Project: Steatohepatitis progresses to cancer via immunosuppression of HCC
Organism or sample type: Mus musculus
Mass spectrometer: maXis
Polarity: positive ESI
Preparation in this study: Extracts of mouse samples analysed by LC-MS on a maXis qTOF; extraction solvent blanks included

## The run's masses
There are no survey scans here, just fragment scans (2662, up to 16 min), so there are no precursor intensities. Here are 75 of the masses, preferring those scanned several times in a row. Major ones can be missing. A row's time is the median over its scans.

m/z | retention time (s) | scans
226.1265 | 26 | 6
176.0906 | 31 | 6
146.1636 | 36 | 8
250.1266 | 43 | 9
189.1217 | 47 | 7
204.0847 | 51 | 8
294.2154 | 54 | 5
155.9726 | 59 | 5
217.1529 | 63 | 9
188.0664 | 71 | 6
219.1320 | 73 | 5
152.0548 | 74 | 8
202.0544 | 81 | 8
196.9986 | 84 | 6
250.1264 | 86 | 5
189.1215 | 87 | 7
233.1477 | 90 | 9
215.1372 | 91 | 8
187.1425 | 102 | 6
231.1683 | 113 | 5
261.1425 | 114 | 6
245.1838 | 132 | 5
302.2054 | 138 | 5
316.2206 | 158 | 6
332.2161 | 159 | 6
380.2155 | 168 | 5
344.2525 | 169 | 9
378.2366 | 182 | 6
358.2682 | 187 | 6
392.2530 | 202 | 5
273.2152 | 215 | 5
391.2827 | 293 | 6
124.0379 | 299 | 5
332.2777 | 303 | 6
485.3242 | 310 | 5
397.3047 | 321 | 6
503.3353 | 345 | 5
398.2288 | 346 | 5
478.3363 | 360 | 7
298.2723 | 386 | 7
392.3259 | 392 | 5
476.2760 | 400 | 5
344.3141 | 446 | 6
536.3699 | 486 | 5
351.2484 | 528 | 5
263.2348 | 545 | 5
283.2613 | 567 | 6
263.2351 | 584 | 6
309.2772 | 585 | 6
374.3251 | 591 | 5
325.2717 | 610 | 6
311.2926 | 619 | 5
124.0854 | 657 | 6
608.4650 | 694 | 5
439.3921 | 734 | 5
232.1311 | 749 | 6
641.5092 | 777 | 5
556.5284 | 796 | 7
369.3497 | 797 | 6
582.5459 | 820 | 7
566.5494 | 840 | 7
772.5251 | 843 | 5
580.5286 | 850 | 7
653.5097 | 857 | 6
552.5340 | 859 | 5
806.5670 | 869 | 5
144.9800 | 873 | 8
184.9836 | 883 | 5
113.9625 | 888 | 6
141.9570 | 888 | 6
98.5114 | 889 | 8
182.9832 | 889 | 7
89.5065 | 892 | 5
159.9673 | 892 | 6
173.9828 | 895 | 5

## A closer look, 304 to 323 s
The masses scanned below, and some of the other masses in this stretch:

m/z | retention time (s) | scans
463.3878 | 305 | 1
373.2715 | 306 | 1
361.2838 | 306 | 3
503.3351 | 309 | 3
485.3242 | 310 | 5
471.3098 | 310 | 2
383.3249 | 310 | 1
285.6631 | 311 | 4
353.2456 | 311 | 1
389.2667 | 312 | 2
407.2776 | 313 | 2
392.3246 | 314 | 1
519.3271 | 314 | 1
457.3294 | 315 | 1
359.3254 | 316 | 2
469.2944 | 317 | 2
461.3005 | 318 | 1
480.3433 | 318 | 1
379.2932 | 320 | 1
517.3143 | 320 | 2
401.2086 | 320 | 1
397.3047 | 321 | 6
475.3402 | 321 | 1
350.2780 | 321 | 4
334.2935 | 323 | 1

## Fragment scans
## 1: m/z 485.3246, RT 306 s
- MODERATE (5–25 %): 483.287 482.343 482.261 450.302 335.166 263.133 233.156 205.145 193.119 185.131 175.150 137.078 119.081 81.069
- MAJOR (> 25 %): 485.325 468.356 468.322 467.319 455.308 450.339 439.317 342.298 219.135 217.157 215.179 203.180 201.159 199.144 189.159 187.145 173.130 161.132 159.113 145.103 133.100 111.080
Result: The ion is C30H45O5+.

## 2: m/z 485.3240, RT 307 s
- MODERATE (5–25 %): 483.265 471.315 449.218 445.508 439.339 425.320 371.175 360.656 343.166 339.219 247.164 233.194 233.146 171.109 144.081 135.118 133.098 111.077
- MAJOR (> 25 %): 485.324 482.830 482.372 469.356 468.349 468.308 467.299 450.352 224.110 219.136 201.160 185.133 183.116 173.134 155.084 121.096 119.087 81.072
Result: The ion is C30H45O5+. A better scan would help confirm this. Much of the strong signal is not assigned to this ion.

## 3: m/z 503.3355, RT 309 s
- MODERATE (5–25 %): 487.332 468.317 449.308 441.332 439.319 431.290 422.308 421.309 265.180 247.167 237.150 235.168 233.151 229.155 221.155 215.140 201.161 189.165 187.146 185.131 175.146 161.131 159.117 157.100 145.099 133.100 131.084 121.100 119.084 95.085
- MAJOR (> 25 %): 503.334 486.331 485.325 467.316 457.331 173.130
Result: Likely formula C30H46O6 ([M+H]+, ion C30H47O6+). Estimated probability 0.88. Class: Prenol lipids.
Assigned peaks: 503.334: precursor; 485.325: C30H45O5+ (loss of H2O); 467.316: C30H43O4+ (loss of 2 H2O); 457.331: C29H45O4+ (loss of CH2O2); 441.332: C29H45O3+ (loss of CH2O3); 439.319: C29H43O3+ (loss of CH2O2 + H2O); 431.290: C30H39O2+; 421.309: C29H41O2+; 265.180: C16H25O3+; 247.167: C16H23O2+; 235.168: C15H23O2+; 233.151: C15H21O2+; 229.155: C16H21O+; 215.140: C15H19O+; 201.161: C15H21+; 187.146: C14H19+; 185.131: C14H17+; 175.146: C13H19+; 173.130: C13H17+; 161.131: C12H17+; 159.117: C12H15+; 157.100: C12H13+; 145.099: C11H13+; 133.100: C10H13+; 131.084: C10H11+; 121.100: C9H13+; 119.084: C9H11+; 95.085: C7H11+

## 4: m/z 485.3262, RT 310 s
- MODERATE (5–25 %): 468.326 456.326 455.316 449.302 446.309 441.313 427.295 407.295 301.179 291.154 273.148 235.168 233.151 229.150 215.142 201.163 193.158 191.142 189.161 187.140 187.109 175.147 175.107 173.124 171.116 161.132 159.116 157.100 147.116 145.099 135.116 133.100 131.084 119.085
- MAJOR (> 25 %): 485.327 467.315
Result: Best ion formula, uncertain: C30H45O5+. Estimated probability 0.54.
Candidates for C30H44O5 [M+H]+, with the chance of each: 0.10 CC(C)C1=CC(=O)C(C)(C2C(O)CC3(C)C4CC=C5C(CCC(O)C5(C)C)C4(C)C(=O)CC23C)O1; 0.90 something else
Assigned peaks: 485.327: precursor; 467.315: C30H43O4+ (loss of H2O); 455.316: C29H43O4+ (loss of CH2O); 449.302: C30H41O3+ (loss of 2 H2O); 407.295: C28H39O2+ (loss of C2H6O3); 301.179: C19H25O3+; 291.154: C17H23O4+; 273.148: C17H21O3+; 235.168: C15H23O2+; 233.151: C15H21O2+; 215.142: C15H19O+; 201.163: C15H21+; 193.158: C13H21O+; 191.142: C13H19O+; 189.161: C14H21+; 187.109: C13H15O+; 175.147: C13H19+; 171.116: C13H15+; 161.132: C12H17+; 159.116: C12H15+; 157.100: C12H13+; 147.116: C11H15+; 145.099: C11H13+; 135.116: C10H15+; 133.100: C10H13+; 131.084: C10H11+; 119.085: C9H11+

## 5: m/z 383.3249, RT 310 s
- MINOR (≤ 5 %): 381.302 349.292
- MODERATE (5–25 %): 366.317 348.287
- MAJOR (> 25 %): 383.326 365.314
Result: Likely formula C22H42N2O3 ([M+H]+, ion C22H43N2O3+). Estimated probability 0.97.
Assigned peaks: 383.326: precursor; 365.314: C22H41N2O2+ (loss of H2O); 348.287: C22H38NO2+ (loss of H2O + NH3)

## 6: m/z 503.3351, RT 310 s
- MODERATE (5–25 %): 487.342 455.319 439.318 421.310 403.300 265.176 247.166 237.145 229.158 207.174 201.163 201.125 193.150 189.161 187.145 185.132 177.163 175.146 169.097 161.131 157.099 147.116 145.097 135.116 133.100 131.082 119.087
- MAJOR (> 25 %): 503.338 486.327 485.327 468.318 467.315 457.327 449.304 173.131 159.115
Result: Likely formula C30H46O6 ([M+H]+, ion C30H47O6+). Estimated probability 0.73.
Assigned peaks: 503.338: precursor; 485.327: C30H45O5+ (loss of H2O); 467.315: C30H43O4+ (loss of 2 H2O); 457.327: C29H45O4+ (loss of CH2O2); 449.304: C30H41O3+ (loss of 3 H2O); 439.318: C29H43O3+ (loss of CH2O2 + H2O); 421.310: C29H41O2+; 265.176: C16H25O3+; 247.166: C16H23O2+; 237.145: C14H21O3+; 229.158: C16H21O+; 207.174: C14H23O+; 201.163: C15H21+; 201.125: C14H17O+; 189.161: C14H21+; 187.145: C14H19+; 185.132: C14H17+; 177.163: C13H21+; 175.146: C13H19+; 173.131: C13H17+; 161.131: C12H17+; 159.115: C12H15+; 157.099: C12H13+; 147.116: C11H15+; 135.116: C10H15+; 133.100: C10H13+

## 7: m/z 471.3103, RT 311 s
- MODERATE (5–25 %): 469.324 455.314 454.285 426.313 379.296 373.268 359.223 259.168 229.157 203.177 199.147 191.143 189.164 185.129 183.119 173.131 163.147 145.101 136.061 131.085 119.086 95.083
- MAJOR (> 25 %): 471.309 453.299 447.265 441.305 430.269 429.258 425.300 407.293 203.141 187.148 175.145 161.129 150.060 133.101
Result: Best ion formula, uncertain: C29H43O5+. Estimated probability 0.82.
Assigned peaks: 471.309: precursor; 453.299: C29H41O4+ (loss of H2O); 429.258: C26H37O5+ (loss of C3H6); 425.300: C28H41O3+ (loss of CH2O2); 407.293: C28H39O2+ (loss of CH2O2 + H2O); 379.296: C27H39O+ (loss of C2H4O4); 373.268: C24H37O3+ (loss of C5H6O2); 259.168: C17H23O2+; 229.157: C16H21O+; 203.177: C15H23+; 203.141: C14H19O+; 199.147: C15H19+; 191.143: C13H19O+; 187.148: C14H19+; 175.145: C13H19+; 173.131: C13H17+; 163.147: C12H19+; 145.101: C11H13+; 133.101: C10H13+; 131.085: C10H11+

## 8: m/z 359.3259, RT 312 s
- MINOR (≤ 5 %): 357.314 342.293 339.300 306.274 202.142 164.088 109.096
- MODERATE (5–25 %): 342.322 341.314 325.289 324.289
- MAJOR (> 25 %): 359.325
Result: Likely formula C20H42N2O3 ([M+H]+, ion C20H43N2O3+). Estimated probability 0.84.
Candidates for C20H42N2O3 [M+H]+, with the chance of each: 0.08 NCCCCNC(=O)CCCCCCCCC(O)CCCCCCO (in silico); 0.07 NCCCCNC(=O)CCCCCCCC(O)CCCCCCCO (in silico); 0.85 something else
Assigned peaks: 359.325: precursor; 341.314: C20H41N2O2+ (loss of H2O); 324.289: C20H38NO2+ (loss of H2O + NH3); 306.274: C20H36NO+ (loss of 2 H2O + NH3); 202.142: C10H20NO3+

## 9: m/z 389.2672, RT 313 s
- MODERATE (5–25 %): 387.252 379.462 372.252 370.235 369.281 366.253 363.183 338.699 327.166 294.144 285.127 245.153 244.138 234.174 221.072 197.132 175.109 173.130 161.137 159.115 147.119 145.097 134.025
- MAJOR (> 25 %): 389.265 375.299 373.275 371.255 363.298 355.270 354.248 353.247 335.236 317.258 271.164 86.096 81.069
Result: Neutral losses: H2O to 371.255, 2 H2O to 353.247, 3 H2O to 335.236. Fragments with one fitting formula: 86.096 C5H12N+. Formula: undetermined. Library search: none.

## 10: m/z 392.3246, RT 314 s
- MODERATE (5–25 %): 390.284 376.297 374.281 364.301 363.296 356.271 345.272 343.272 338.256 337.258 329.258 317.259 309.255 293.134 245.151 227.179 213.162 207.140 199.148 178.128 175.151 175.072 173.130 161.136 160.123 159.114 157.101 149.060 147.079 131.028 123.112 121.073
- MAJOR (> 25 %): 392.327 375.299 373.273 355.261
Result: Neutral losses: NH3 to 375.299. Formula: undetermined. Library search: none.

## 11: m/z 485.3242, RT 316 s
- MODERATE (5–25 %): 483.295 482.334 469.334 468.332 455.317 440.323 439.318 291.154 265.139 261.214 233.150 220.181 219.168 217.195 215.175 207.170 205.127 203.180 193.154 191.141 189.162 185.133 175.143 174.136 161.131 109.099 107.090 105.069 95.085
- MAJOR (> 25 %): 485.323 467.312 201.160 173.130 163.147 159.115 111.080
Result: Likely formula C30H44O5 ([M+H]+, ion C30H45O5+). Estimated probability 0.75.
Assigned peaks: 485.323: precursor; 467.312: C30H43O4+ (loss of H2O); 455.317: C29H43O4+ (loss of CH2O); 439.318: C29H43O3+ (loss of CH2O2); 291.154: C17H23O4+; 265.139: C15H21O4+; 233.150: C15H21O2+; 217.195: C16H25+; 203.180: C15H23+; 201.160: C15H21+; 191.141: C13H19O+; 189.162: C14H21+; 185.133: C14H17+; 173.130: C13H17+; 163.147: C12H19+; 161.131: C12H17+; 159.115: C12H15+; 111.080: C7H11O+; 109.099: C8H13+; 105.069: C8H9+; 95.085: C7H11+

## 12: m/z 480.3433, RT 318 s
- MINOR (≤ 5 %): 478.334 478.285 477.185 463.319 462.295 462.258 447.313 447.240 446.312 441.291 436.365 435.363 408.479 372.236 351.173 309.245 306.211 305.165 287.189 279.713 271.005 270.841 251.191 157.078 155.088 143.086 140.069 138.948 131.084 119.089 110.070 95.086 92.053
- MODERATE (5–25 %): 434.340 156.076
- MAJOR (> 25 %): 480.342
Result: Neutral losses: CH2O2 to 434.340. Fragments with one fitting formula: 95.086 C7H11+. Formula: undetermined. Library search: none.

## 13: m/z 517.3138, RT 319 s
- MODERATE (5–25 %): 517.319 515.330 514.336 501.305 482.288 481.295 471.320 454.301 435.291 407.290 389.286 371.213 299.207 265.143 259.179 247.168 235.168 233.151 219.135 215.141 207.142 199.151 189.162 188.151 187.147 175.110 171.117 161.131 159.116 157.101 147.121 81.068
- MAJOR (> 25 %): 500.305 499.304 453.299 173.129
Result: Likely formula C30H44O7 ([M+H]+, ion C30H45O7+). Estimated probability 0.95.
Assigned peaks: 499.304: C30H43O6+ (loss of H2O); 481.295: C30H41O5+ (loss of 2 H2O); 453.299: C29H41O4+ (loss of CH2O2 + H2O); 407.290: C28H39O2+; 265.143: C15H21O4+; 247.168: C16H23O2+; 235.168: C15H23O2+; 233.151: C15H21O2+; 219.135: C14H19O2+; 215.141: C15H19O+; 189.162: C14H21+; 187.147: C14H19+; 175.110: C12H15O+; 173.129: C13H17+; 171.117: C13H15+; 161.131: C12H17+; 159.116: C12H15+; 157.101: C12H13+; 81.068: C6H9+

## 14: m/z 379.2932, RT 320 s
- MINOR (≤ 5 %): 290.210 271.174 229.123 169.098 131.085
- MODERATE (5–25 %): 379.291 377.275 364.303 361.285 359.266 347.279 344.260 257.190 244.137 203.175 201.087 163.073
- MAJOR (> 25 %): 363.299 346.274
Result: Best ion formula, uncertain: C22H39N2O3+. A better scan would help confirm this.

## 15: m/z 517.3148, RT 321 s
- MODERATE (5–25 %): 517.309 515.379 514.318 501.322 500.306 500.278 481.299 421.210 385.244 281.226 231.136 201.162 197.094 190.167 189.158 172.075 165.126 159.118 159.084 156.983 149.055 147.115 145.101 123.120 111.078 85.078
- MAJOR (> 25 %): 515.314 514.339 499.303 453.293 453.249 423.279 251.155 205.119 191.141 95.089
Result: Best ion formula, uncertain: C30H45O7+.

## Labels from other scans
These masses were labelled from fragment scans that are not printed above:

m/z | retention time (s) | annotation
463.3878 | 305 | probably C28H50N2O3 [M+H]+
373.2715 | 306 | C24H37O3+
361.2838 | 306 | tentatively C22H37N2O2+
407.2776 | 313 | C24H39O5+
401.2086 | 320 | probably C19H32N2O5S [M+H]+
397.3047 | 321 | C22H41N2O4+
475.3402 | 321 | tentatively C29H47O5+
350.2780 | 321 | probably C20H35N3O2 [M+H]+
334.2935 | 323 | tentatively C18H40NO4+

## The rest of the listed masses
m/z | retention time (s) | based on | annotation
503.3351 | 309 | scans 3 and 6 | probably C30H46O6 [M+H]+
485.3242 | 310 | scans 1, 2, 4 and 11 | probably C30H44O5 [M+H]+
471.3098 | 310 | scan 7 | tentatively C29H43O5+
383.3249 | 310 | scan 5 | probably C22H42N2O3 [M+H]+
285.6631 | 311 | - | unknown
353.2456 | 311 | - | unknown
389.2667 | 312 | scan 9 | unknown
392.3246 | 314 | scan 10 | unknown
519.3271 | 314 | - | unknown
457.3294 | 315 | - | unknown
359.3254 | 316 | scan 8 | probably C20H42N2O3 [M+H]+
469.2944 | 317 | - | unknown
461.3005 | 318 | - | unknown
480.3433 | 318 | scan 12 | unknown
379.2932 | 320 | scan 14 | tentatively C22H39N2O3+
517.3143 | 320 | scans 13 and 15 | probably C30H44O7 [M+H]+